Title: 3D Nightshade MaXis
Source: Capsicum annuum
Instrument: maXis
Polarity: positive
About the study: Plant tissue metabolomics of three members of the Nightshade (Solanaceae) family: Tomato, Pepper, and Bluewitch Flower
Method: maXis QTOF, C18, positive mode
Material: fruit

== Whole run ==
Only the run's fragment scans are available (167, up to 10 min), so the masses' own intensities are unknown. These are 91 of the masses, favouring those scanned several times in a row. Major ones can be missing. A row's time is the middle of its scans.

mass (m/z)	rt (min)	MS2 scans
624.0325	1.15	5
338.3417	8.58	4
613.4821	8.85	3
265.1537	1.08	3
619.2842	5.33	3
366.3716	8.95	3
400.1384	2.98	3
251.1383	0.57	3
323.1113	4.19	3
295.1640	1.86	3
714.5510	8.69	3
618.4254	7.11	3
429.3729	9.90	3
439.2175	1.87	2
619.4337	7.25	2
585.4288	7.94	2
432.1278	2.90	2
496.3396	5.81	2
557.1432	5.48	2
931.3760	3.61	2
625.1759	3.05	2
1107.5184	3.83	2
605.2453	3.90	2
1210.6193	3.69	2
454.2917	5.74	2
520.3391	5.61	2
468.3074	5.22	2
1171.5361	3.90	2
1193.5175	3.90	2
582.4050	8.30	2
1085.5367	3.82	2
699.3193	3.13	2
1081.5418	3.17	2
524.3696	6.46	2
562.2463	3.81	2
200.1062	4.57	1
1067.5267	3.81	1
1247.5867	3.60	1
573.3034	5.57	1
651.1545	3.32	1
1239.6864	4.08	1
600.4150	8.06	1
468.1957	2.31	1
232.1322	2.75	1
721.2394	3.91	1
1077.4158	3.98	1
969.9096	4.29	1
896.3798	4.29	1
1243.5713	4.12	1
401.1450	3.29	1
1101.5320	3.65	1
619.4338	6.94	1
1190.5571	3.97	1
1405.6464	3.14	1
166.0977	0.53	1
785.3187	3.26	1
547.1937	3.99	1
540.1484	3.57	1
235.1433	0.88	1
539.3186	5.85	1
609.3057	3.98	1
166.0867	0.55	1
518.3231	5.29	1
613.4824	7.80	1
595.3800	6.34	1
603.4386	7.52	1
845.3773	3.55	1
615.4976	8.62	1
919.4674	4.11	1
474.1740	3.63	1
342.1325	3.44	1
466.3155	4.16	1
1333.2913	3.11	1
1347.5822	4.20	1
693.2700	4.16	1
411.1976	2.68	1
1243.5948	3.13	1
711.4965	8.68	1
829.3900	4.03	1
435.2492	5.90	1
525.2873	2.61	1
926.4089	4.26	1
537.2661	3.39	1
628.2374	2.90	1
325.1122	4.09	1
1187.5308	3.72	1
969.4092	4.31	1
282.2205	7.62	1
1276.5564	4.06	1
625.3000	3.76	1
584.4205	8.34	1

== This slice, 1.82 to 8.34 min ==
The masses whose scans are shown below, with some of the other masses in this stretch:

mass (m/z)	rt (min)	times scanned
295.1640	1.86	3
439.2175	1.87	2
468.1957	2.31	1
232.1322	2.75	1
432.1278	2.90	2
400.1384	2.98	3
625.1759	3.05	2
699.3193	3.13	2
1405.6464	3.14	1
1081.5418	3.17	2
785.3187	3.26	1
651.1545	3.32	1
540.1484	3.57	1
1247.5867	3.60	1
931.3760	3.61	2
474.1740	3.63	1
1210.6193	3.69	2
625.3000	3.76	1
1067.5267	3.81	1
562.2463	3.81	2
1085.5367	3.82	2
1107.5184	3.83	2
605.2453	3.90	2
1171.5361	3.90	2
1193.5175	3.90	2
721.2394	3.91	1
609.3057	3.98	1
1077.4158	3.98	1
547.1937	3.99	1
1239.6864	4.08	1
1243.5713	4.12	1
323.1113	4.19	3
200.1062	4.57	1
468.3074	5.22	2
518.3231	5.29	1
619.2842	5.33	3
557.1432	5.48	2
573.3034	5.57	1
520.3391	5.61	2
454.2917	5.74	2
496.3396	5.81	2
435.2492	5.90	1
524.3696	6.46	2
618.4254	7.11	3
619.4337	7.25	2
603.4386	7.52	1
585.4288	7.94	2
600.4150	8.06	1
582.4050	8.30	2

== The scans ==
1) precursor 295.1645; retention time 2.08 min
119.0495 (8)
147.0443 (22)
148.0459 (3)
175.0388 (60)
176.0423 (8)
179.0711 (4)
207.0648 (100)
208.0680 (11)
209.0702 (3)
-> [M+H]+ of C15H22N2O4, probably Sinapoylputrescine, COc1cc(C=CC(=O)NCCCCN)cc(OC)c1O.
Possible structures for C15H22N2O4 [M+H]+ (probability):
Sinapoylputrescine, COc1cc(C=CC(=O)NCCCCN)cc(OC)c1O: 0.77
none of these: 0.23
Annotated peaks:
207.0648 C11H11O4+ from *C(=O)C=Cc1cc(OC)c(O)c(OC)c1
147.0443 C9H7O2+ coumaroyl acylium
119.0495 C8H7O+

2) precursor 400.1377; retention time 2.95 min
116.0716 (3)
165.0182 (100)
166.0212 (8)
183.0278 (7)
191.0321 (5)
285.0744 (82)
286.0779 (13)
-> No formula scored well. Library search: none.

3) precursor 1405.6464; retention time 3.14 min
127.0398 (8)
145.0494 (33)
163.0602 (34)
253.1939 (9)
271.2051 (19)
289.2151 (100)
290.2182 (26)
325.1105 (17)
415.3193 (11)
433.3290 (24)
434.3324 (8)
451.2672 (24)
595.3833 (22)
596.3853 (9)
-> By mass alone: 127.0398 C6H7O3+. No formula scored well. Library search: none.

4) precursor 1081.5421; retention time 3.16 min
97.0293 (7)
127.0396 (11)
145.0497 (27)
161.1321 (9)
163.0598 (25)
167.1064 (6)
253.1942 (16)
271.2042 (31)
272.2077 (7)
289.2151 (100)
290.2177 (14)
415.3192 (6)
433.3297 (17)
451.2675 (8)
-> Composition C51H85O24+; not identified further.

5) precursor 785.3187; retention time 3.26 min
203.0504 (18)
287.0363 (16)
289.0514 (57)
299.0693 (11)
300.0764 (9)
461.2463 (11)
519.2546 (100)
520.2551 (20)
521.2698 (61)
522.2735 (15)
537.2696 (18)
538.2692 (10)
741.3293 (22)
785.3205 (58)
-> Ion C35H54NaO18+, likely [M+Na]+ of C35H54O18; structure open.
Annotated peaks:
785.3205 C35H54NaO18+ precursor
741.3293 C34H54NaO16+ (loss of CO2)
519.2546 C26H40NaO9+

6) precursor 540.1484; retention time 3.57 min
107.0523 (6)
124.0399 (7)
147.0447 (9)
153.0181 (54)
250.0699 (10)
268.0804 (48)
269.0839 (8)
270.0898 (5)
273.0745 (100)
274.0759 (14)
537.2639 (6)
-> Composition C27H26NO11+; not identified further.

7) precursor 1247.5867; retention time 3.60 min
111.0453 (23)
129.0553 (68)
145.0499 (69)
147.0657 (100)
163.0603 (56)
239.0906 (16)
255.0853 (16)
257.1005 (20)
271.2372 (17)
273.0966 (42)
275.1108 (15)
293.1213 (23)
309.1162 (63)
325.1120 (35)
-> [M+H]+ of C56H94O30; a weak lead is C=CC(C)(CCC=C(C)CCC=C(C)CCC=C(C)COC1OC(COC2OC(C)C(O)C(O)C2O)C(OC2OC(C)C(OC3OC(CO)C(O)C(O)C3O)C(O)C2O)C(O)C1O)OC1OC(CO)C(O)C(O)C1OC1OC(CO)C(O)C(O)C1O or something close to it.
Annotated peaks:
325.1120 C12H21O10+
273.0966 C12H17O7+
239.0906 C12H15O5+
163.0603 C6H11O5+
147.0657 C6H11O4+
145.0499 C6H9O4+
129.0553 C6H9O3+
111.0453 C6H7O2+

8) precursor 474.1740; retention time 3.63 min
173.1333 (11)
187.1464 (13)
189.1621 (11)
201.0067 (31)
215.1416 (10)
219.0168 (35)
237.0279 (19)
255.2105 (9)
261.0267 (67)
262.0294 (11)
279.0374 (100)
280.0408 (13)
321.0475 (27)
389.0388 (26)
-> By mass alone: 173.1333 C13H17+. No formula scored well. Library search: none.

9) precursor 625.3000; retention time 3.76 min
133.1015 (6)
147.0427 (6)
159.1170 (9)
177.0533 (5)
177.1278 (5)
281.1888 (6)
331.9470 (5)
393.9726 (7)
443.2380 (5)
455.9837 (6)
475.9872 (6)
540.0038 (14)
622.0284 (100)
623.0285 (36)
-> By mass alone: 159.1170 C12H15+, 133.1015 C10H13+. No formula scored well. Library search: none.

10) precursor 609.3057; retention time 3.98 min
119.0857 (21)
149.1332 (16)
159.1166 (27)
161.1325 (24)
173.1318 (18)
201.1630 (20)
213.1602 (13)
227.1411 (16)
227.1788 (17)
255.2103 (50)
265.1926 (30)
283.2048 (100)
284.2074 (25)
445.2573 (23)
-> By mass alone: 161.1325 C12H17+, 159.1166 C12H15+, 149.1332 C11H17+, 119.0857 C9H11+. No formula scored well. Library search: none.

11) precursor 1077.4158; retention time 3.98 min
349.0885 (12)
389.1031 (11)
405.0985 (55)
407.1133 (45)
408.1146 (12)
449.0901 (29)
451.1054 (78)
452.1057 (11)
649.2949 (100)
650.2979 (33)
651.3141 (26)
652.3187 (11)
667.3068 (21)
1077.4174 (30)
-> No formula scored well. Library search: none.

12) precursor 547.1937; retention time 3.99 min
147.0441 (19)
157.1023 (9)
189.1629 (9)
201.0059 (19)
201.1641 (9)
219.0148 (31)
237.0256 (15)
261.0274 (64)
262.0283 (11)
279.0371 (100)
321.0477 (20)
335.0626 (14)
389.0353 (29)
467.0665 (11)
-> By mass alone: 157.1023 C12H13+. No formula scored well. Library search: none.

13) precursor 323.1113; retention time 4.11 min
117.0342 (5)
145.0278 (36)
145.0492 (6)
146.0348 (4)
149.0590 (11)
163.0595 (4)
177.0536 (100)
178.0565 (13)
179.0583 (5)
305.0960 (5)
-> Composition C16H19O7+; not identified further. A better scan would help confirm this.

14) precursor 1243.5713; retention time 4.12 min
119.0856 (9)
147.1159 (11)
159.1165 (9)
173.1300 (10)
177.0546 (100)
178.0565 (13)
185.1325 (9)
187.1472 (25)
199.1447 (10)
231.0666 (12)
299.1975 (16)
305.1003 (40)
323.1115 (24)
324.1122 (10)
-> By mass alone: 159.1165 C12H15+, 119.0856 C9H11+. No formula scored well. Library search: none.

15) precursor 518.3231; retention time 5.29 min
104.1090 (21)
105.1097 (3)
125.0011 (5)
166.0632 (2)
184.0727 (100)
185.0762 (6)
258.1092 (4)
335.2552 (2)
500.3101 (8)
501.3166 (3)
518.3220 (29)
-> Ion C26H49NO7P+, likely [M+H]+ of C26H48NO7P; structure open.
Annotated peaks:
518.3220 C26H49NO7P+ precursor
184.0727 C5H15NO4P+

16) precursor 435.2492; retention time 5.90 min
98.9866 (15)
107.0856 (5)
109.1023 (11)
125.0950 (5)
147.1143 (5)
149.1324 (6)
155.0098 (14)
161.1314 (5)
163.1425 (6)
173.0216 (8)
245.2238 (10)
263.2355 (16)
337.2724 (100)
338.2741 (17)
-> A weak lead: LPA 18:2, C21H39O7P, [M+H]+.
Annotated peaks:
337.2724 C21H37O3+ (loss of H3PO4)
173.0216 C3H10O6P+
155.0098 C3H8O5P+
149.1324 C11H17+
109.1023 C8H13+
107.0856 C8H11+

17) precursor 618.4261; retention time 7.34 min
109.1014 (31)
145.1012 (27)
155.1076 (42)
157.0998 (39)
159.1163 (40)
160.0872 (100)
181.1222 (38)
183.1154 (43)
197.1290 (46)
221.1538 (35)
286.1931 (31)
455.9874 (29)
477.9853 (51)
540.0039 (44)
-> By mass alone: 159.1163 C12H15+, 155.1076 C9H15O2+, 145.1012 C11H13+, 109.1014 C8H13+. No formula scored well. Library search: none.

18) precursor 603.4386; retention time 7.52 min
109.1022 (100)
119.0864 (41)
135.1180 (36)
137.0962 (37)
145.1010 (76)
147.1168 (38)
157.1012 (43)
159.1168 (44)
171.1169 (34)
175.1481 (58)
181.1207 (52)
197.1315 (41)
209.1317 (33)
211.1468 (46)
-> Ion formula probably C40H59O4+.
Annotated peaks:
175.1481 C13H19+
171.1169 C13H15+
159.1168 C12H15+
157.1012 C12H13+
147.1168 C11H15+
145.1010 C11H13+
137.0962 C9H13O+
135.1180 C10H15+
119.0864 C9H11+
109.1022 C8H13+

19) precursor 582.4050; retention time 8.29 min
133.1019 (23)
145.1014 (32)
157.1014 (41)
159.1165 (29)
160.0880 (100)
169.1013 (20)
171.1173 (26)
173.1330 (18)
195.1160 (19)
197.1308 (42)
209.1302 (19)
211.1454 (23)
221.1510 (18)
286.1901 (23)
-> By mass alone: 173.1330 C13H17+, 171.1173 C13H15+, 169.1013 C13H13+, 159.1165 C12H15+, 157.1014 C12H13+, 145.1014 C11H13+, 133.1019 C10H13+. No formula scored well. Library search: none.

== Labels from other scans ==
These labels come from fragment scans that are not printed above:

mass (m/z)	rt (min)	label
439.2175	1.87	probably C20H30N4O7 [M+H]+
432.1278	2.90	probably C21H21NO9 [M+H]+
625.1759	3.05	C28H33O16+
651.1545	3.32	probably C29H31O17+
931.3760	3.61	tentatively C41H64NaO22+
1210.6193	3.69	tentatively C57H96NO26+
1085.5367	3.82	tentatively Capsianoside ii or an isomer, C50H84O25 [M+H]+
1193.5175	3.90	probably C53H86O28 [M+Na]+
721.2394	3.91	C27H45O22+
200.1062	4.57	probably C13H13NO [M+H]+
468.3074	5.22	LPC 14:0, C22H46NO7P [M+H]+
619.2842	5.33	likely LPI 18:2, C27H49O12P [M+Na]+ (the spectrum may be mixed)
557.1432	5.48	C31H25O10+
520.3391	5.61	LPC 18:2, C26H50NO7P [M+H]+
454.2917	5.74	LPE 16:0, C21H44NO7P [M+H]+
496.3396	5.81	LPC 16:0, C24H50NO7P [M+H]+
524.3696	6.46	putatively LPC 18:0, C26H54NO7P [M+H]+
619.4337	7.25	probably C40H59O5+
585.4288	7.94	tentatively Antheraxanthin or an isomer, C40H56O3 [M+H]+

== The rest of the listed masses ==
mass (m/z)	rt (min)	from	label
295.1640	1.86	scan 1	likely Sinapoylputrescine, C15H22N2O4 [M+H]+
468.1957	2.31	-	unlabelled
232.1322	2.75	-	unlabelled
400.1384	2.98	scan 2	unlabelled
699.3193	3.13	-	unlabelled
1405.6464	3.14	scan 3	unlabelled
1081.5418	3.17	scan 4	probably C51H85O24+
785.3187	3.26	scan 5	probably C35H54O18 [M+Na]+
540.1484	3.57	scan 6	probably C27H26NO11+
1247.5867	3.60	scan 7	tentatively C=CC(C)(CCC=C(C)CCC=C(C)CCC=C(C)COC1OC(COC2OC(C)C(O)C(O)C2O)C(OC2OC(C)C(OC3OC(CO)C(O)C(O)C3O)C(O)C2O)C(O)C1O)OC1OC(CO)C(O)C(O)C1OC1OC(CO)C(O)C(O)C1O or an isomer, C56H94O30 [M+H]+
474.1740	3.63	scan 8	unlabelled
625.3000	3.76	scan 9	unlabelled
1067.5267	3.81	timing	probably [M+H-H2O]+ of the molecule that gives 1085.5367 (tentatively Capsianoside ii or an isomer)
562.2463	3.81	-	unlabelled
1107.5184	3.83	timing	probably [M+Na]+ of the molecule that gives 1085.5367 (tentatively Capsianoside ii or an isomer)
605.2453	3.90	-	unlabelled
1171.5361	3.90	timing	probably [M+H]+ of the molecule that gives 1193.5175 (C53H86O28)
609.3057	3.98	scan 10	unlabelled
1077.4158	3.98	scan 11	unlabelled
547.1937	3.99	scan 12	unlabelled
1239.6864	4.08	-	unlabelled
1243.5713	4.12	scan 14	unlabelled
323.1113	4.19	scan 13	probably C16H19O7+
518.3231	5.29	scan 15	probably C26H48NO7P [M+H]+
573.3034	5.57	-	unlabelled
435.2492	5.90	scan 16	tentatively LPA 18:2, C21H39O7P [M+H]+
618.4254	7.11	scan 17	unlabelled
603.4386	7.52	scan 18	tentatively C40H59O4+
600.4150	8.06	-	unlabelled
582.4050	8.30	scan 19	unlabelled

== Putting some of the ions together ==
- At 3.82 min, 3 masses probably come from one molecule, tentatively Capsianoside ii or an isomer (C50H84O25): 1085.5367 [M+H]+, 1107.5184 [M+Na]+ and 1067.5267 [M+H-H2O]+.
- At 3.90 min, 2 masses probably come from one molecule, C53H86O28: 1193.5175 [M+Na]+ and 1171.5361 [M+H]+.